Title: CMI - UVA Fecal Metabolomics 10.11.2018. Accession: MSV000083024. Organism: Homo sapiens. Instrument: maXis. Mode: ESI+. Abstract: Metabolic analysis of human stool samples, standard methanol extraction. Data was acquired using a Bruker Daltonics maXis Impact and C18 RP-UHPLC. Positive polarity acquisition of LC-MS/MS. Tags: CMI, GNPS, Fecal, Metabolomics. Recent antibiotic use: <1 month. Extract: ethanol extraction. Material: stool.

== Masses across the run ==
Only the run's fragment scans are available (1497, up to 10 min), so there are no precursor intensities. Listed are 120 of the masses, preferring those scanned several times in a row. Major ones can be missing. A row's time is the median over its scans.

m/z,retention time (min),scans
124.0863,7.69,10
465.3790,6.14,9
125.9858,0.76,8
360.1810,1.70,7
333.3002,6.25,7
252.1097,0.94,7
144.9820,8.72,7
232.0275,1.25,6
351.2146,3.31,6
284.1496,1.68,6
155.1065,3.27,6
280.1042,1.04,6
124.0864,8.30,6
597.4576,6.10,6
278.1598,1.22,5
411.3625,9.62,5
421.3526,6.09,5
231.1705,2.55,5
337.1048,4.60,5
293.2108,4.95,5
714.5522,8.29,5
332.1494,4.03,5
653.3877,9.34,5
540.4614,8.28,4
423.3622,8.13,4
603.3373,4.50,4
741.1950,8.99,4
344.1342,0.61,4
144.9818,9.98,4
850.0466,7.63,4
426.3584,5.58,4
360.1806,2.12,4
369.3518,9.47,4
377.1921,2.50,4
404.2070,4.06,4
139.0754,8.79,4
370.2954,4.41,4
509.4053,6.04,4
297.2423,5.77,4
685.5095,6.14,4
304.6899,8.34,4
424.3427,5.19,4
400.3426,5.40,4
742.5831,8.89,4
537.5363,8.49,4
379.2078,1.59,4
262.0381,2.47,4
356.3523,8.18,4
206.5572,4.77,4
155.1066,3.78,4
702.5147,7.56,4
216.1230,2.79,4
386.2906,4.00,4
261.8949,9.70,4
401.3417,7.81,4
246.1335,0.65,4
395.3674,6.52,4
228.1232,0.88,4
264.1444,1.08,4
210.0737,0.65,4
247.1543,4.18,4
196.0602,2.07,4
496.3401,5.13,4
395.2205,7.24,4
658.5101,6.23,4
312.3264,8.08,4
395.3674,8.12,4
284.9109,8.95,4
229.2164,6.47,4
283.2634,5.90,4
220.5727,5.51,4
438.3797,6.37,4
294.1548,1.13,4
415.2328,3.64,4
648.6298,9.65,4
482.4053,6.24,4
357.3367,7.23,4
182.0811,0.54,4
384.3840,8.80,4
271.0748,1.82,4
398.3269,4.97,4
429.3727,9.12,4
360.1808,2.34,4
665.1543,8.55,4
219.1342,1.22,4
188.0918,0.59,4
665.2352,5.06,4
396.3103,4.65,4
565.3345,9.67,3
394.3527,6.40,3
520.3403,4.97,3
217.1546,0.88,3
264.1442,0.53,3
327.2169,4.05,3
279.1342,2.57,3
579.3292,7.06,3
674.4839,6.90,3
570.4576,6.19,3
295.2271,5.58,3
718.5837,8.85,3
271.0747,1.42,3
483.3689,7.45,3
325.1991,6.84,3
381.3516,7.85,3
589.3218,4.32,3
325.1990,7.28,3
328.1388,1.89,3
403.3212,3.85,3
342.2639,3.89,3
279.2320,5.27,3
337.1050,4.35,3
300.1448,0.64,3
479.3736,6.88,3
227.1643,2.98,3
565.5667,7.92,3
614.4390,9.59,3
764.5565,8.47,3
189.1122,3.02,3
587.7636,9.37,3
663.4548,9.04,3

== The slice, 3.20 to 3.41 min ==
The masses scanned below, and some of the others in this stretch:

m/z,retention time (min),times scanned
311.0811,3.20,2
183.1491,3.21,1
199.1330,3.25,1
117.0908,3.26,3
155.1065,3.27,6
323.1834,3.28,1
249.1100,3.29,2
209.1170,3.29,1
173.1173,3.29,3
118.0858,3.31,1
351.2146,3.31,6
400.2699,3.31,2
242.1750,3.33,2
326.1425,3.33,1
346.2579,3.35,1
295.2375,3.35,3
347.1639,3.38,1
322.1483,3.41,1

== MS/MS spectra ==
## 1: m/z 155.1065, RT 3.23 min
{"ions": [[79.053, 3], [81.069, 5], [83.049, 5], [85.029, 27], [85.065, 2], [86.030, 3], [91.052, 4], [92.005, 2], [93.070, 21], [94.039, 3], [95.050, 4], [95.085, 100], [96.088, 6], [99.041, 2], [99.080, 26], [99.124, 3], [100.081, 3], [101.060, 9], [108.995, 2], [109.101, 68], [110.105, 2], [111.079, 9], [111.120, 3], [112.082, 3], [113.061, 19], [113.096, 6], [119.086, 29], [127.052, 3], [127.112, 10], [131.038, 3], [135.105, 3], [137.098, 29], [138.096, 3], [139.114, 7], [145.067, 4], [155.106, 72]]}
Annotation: Ion formula C9H15O2+; adduct and structure open. (p = 1.00).
Fragment ions:
m/z 155.106 C9H15O2+ precursor
m/z 127.112 C8H15O+ (CO lost)
m/z 119.086 C9H11+ (2 H2O lost)
m/z 113.096 C7H13O+ (C2H2O lost)
m/z 109.101 C8H13+ (CH2O2 lost)
m/z 101.060 C5H9O2+ (C4H6 lost)
m/z 99.080 C6H11O+ (C3H4O lost)
m/z 95.085 C7H11+ (C2H4O2 lost)
m/z 93.070 C7H9+ (C2H6O2 lost)
m/z 85.029 C4H5O2+ (C5H10 lost)
m/z 83.049 C5H7O+ (C4H8O lost)

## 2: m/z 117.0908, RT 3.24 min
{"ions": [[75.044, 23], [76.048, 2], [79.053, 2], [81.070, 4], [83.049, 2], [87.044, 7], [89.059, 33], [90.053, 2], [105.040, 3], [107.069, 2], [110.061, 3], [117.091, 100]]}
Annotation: Likely formula C6H12O2 ([M+H]+, ion C6H13O2+). (p = 0.98). Likely class: Fatty Acyls.
Fragment ions:
m/z 117.091 C6H13O2+ precursor
m/z 89.059 C4H9O2+ (C2H4 lost)
m/z 87.044 C4H7O2+ (C2H6 lost)
m/z 83.049 C5H7O+
m/z 81.070 C6H9+ (2 H2O lost)
m/z 75.044 C3H7O2+ (C3H6 lost)
Possible structures for C6H12O2 [M+H]+ (probability):
hexanoate, CCCCCC(=O)O (37%)
4-Methylvaleric acid, CC(C)CCC(=O)O (7%)
2-Methylvaleric Acid, CCCC(C)C(=O)O (4%)
2,2-dimethylbutyric acid, CCC(C)(C)C(=O)O (3%)
2-ethylbutyric acid, CCC(CC)C(=O)O (3%)
other (46%)

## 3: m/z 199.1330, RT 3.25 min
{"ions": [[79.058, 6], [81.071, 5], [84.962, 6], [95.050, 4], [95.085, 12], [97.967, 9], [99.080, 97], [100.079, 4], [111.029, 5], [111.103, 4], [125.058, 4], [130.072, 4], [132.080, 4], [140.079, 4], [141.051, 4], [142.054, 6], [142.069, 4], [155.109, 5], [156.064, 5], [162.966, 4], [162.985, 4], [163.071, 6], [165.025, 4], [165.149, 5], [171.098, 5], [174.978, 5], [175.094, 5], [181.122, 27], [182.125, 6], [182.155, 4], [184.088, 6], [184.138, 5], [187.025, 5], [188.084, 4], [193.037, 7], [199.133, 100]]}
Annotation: Likely formula C11H18O3 ([M+H]+, ion C11H19O3+). (p = 0.74).
Fragment ions:
m/z 199.133 C11H19O3+ precursor
m/z 181.122 C11H17O2+ (H2O lost)
m/z 99.080 C6H11O+ (C5H8O2 lost)
m/z 95.085 C7H11+ (C4H8O3 lost)
m/z 81.071 C6H9+ (C5H10O3 lost)
Possible structures for C11H18O3 [M+H]+ (probability):
5-hydroxy-3,4-dimethyl-5-pentylfuran-2-one, CCCCCC1(O)OC(=O)C(C)=C1C (15%)
2-ethyl-6-(4-hydroxybutyl)-2,3-dihydropyran-4-one, CCC1CC(=O)C=C(CCCCO)O1 (6%)
other (79%)

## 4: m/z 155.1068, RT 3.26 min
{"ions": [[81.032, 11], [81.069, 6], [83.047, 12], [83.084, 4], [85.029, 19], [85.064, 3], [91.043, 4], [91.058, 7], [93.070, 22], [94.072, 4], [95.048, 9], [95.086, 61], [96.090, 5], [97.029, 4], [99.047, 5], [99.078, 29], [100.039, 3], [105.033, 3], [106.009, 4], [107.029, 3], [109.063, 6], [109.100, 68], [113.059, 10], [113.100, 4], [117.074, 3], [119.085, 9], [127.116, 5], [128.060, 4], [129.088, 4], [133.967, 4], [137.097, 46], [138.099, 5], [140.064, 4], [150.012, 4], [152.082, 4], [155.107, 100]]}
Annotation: Likely formula C9H14O2 ([M+H]+, ion C9H15O2+). (p = 0.92). Likely class: Lactones. A better scan would help confirm this.
Fragment ions:
m/z 155.107 C9H15O2+ precursor
m/z 137.097 C9H13O+ (H2O lost)
m/z 119.085 C9H11+ (2 H2O lost)
m/z 113.059 C6H9O2+ (C3H6 lost)
m/z 109.100 C8H13+ (CH2O2 lost)
m/z 95.086 C7H11+ (C2H4O2 lost)
m/z 93.070 C7H9+ (C2H6O2 lost)
m/z 85.064 C5H9O+ (C4H6O lost)
m/z 85.029 C4H5O2+ (C5H10 lost)
m/z 81.069 C6H9+ (C3H6O2 lost)
Possible structures for C9H14O2 [M+H]+ (probability):
Octahydrocoumarin, trans-(-)-, O=C1CCC2CCCCC2O1 (30%)
5-pent-1-enyloxolan-2-one, CCCC=CC1CCC(=O)O1 (16%)
5-(3-methylbut-1-enyl)oxolan-2-one, CC(C)C=CC1CCC(=O)O1 (4%)
5-(2,2-dimethylcyclopropyl)oxolan-2-one, CC1(C)CC1C1CCC(=O)O1 (3%)
other (47%)

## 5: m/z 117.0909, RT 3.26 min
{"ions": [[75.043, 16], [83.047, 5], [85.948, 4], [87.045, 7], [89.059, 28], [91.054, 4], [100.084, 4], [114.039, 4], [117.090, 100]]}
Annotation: Likely formula C6H12O2 ([M+H]+, ion C6H13O2+). (p = 0.96). Likely class: Fatty Acyls.
Fragment ions:
m/z 117.090 C6H13O2+ precursor
m/z 89.059 C4H9O2+ (C2H4 lost)
m/z 87.045 C4H7O2+ (C2H6 lost)
m/z 75.043 C3H7O2+ (C3H6 lost)
Possible structures for C6H12O2 [M+H]+ (probability):
hexanoate, CCCCCC(=O)O (37%)
4-Methylvaleric acid, CC(C)CCC(=O)O (7%)
2-Methylvaleric Acid, CCCC(C)C(=O)O (4%)
2,2-dimethylbutyric acid, CCC(C)(C)C(=O)O (3%)
2-ethylbutyric acid, CCC(CC)C(=O)O (3%)
other (46%)

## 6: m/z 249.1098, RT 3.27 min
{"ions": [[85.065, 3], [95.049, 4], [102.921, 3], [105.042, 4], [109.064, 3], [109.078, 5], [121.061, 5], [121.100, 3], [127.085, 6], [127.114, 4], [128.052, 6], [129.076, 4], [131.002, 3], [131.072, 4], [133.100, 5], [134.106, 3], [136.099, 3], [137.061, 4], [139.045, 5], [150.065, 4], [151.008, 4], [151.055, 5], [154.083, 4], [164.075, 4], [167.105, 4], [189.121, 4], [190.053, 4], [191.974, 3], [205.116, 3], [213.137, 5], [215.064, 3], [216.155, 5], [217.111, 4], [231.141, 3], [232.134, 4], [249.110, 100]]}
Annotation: Ion formula probably C12H18NaO4+. A better scan would help confirm this.

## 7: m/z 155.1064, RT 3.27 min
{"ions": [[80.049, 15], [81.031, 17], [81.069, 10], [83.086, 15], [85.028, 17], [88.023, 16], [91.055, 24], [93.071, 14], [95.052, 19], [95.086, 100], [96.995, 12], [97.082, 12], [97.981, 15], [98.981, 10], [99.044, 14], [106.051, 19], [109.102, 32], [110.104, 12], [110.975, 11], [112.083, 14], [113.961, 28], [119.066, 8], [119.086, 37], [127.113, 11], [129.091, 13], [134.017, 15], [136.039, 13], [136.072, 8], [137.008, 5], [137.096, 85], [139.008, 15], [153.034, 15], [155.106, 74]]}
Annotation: Ion formula C9H15O2+; adduct and structure open.

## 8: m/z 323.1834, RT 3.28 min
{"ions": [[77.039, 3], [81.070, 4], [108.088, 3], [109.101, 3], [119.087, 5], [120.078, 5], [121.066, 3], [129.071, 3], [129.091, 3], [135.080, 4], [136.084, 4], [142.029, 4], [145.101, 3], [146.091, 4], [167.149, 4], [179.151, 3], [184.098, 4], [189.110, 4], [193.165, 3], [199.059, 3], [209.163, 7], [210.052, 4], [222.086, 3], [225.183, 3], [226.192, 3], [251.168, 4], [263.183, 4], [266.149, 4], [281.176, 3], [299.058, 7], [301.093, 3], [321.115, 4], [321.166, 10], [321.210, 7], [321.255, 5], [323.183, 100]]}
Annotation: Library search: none. No confident formula. Fragments with one fitting formula: 145.101 C11H13+, 135.080 C9H11O+, 129.091 C7H13O2+, 109.101 C8H13+, 81.070 C6H9+.

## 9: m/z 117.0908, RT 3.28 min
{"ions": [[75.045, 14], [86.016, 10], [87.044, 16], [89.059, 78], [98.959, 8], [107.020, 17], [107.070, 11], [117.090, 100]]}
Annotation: Likely formula C6H12O2 ([M+H]+, ion C6H13O2+). (p = 0.93).
Fragment ions:
m/z 117.090 C6H13O2+ precursor
m/z 89.059 C4H9O2+ (C2H4 lost)
m/z 87.044 C4H7O2+ (C2H6 lost)
Possible structures for C6H12O2 [M+H]+ (probability):
hexanoate, CCCCCC(=O)O (5%)
2-Methylvaleric Acid, CCCC(C)C(=O)O (3%)
Ethyl isobutyrate, CCOC(=O)C(C)C (3%)
other (89%)

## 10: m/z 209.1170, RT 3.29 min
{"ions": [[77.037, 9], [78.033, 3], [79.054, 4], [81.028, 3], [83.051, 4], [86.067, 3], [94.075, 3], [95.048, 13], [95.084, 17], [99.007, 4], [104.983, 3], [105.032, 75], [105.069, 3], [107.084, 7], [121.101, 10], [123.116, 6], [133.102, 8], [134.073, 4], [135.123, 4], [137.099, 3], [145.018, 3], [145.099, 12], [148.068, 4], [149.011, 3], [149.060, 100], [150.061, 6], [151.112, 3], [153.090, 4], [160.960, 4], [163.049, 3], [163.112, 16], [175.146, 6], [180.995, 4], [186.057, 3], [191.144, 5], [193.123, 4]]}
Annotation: Likely formula C12H16O3 ([M+H]+, ion C12H17O3+). (p = 0.98). Likely class: Benzene and substituted derivatives.
Fragment ions:
m/z 163.112 C11H15O+ (CH2O2 lost)
m/z 149.060 C9H9O2+ (C3H8O lost)
m/z 133.102 C10H13+ (C2H4O3 lost)
m/z 123.116 C9H15+ (C3H2O3 lost)
m/z 121.101 C9H13+ (C3H4O3 lost)
m/z 95.048 C6H7O+ (C6H10O2 lost)
m/z 79.054 C6H7+ (C6H10O3 lost)
Possible structures for C12H16O3 [M+H]+ (probability):
2-propoxyethyl benzoate, CCCOCCOC(=O)c1ccccc1 (43%)
2-propan-2-yloxyethyl benzoate, CC(C)OCCOC(=O)c1ccccc1 (10%)
other (47%)

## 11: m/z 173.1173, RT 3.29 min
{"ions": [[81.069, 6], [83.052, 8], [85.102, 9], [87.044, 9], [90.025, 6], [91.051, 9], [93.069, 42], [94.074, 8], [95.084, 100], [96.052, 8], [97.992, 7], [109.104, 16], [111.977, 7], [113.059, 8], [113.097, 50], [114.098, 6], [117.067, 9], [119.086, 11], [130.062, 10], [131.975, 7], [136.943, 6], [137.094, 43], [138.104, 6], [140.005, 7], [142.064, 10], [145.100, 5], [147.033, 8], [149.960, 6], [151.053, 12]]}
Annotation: Likely formula C9H16O3 ([M+H]+, ion C9H17O3+).

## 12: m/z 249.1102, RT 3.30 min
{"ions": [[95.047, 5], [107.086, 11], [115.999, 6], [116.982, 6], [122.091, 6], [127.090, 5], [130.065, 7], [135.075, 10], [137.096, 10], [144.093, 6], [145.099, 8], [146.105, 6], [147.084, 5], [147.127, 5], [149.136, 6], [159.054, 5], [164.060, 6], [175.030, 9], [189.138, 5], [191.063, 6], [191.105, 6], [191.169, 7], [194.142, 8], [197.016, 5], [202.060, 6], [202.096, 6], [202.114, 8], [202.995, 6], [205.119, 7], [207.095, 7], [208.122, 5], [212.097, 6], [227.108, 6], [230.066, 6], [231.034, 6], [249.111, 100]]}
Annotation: Ion formula probably C12H18NaO4+. A better scan would help confirm this.

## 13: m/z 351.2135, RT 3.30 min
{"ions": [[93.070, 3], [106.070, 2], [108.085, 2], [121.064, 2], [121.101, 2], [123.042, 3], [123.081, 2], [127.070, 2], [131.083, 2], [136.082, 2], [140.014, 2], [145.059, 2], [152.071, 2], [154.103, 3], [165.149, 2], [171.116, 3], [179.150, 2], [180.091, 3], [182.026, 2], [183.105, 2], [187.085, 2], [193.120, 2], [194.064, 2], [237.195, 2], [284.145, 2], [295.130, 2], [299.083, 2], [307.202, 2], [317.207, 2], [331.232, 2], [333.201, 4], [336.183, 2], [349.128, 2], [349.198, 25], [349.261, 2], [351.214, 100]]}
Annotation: Ion formula probably C18H32NaO5+. A better scan would help confirm this.

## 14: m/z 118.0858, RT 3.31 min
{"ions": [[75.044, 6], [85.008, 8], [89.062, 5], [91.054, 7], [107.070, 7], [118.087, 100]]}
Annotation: Ion formula probably C5H12NO2+. A better scan would help confirm this.

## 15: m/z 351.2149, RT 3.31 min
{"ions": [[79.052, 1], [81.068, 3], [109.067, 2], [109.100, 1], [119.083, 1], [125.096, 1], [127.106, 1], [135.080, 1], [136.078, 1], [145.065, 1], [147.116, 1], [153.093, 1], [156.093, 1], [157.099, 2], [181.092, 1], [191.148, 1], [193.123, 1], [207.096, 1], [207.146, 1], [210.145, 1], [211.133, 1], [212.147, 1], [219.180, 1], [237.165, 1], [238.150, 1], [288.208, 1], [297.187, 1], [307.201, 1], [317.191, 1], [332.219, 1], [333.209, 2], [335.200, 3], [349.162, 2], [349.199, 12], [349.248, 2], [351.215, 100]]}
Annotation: Ion formula probably C18H32NaO5+. A better scan would help confirm this.

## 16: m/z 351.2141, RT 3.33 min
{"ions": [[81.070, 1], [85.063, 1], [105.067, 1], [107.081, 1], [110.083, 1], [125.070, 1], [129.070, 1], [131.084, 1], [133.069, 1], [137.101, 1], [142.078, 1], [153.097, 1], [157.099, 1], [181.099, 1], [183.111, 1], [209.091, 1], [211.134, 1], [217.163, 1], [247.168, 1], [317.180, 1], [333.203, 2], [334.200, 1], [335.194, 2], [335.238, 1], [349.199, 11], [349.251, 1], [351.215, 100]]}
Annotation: Ion formula probably C18H32NaO5+.

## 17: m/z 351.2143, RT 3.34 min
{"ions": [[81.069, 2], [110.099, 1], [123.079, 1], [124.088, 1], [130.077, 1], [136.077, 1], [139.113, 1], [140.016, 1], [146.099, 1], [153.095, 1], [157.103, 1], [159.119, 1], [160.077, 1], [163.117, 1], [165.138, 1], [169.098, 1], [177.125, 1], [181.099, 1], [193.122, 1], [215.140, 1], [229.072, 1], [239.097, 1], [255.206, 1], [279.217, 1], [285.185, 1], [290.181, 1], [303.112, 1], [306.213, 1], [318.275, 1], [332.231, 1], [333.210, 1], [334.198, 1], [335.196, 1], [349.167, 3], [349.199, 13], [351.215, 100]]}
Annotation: Ion formula probably C18H32NaO5+. A better scan would help confirm this.

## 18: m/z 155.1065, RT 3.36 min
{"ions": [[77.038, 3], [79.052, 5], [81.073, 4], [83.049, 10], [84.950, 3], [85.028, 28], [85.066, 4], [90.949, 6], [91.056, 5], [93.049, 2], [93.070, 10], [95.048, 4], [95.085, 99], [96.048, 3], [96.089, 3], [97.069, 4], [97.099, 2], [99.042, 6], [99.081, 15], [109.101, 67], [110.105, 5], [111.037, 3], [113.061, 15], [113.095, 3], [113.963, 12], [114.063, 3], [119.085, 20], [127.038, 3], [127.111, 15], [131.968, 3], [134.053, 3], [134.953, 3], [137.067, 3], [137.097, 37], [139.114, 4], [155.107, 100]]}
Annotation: Comes out with scan 11, and the two masses fit one molecule, C9H16O3, as [M+H]+ there and [M+H-H2O]+ here. So this ion is probably C9H15O2+.
Fragment ions:
m/z 155.107 C9H15O2+ precursor
m/z 137.097 C9H13O+ (H2O lost)
m/z 127.111 C8H15O+ (CO lost)
m/z 119.085 C9H11+ (2 H2O lost)
m/z 109.101 C8H13+ (CH2O2 lost)
m/z 99.081 C6H11O+ (C3H4O lost)
m/z 95.085 C7H11+ (C2H4O2 lost)
m/z 93.070 C7H9+ (C2H6O2 lost)
m/z 85.066 C5H9O+ (C4H6O lost)
m/z 85.028 C4H5O2+ (C5H10 lost)
m/z 83.049 C5H7O+ (C4H8O lost)
Possible structures for C9H14O2 [M+H]+ (probability):
5-pent-1-enyloxolan-2-one, CCCC=CC1CCC(=O)O1 (14%)
5-(3-methylbut-1-enyl)oxolan-2-one, CC(C)C=CC1CCC(=O)O1 (4%)
other (82%)

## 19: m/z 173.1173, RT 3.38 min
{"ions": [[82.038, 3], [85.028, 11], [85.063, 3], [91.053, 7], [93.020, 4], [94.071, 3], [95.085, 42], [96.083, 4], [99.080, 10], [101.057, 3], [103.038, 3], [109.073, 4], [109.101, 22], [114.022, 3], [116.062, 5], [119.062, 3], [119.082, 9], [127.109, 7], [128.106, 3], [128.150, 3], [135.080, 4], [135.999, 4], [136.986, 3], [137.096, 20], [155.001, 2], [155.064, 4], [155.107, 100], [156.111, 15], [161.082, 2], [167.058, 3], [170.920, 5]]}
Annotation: Likely formula C9H16O3 ([M+H]+, ion C9H17O3+). A better scan would help confirm this. (p = 0.93).
Fragment ions:
m/z 155.107 C9H15O2+ (H2O lost)
m/z 137.096 C9H13O+ (2 H2O lost)
m/z 109.101 C8H13+ (CH2O2 + H2O lost)
m/z 99.080 C6H11O+ (C3H6O2 lost)
m/z 95.085 C7H11+ (C2H6O3 lost)
m/z 91.053 C7H7+
m/z 85.028 C4H5O2+ (C5H12O lost)
Possible structures for C9H16O3 [M+H]+ (probability):
Hexacyclonate, O=C(O)CC1(CO)CCCCC1 (22%)
6-(2-hydroxybutyl)oxan-2-one, CCC(O)CC1CCCC(=O)O1 (8%)
FA 9:1+1O, O=CCCCCCCCC(=O)O (7%)
8-oxo-nonanoic acid, CC(=O)CCCCCCC(=O)O (6%)
other (57%)

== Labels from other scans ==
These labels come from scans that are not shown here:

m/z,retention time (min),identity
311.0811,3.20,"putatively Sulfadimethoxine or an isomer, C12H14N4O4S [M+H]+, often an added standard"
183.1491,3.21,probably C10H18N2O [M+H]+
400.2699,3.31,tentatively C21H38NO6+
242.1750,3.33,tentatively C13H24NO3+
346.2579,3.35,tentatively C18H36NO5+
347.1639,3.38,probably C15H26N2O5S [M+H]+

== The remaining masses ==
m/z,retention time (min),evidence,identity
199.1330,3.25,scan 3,probably C11H18O3 [M+H]+
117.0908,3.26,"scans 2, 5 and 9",probably C6H12O2 [M+H]+
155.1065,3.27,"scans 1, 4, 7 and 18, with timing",probably [M+H-H2O]+ of the molecule that gives 173.1173 (C9H16O3)
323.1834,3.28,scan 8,unknown
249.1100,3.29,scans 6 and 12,tentatively C12H18NaO4+
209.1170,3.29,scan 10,probably C12H16O3 [M+H]+
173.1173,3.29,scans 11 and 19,probably C9H16O3 [M+H]+
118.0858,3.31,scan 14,tentatively C5H12NO2+
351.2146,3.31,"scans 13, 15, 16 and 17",tentatively C18H32NaO5+
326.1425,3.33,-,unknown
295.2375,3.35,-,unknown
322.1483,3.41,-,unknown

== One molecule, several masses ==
- At 3.29 min, 2 masses probably come from one molecule, C9H16O3: 173.1173 [M+H]+ and 155.1065 [M+H-H2O]+.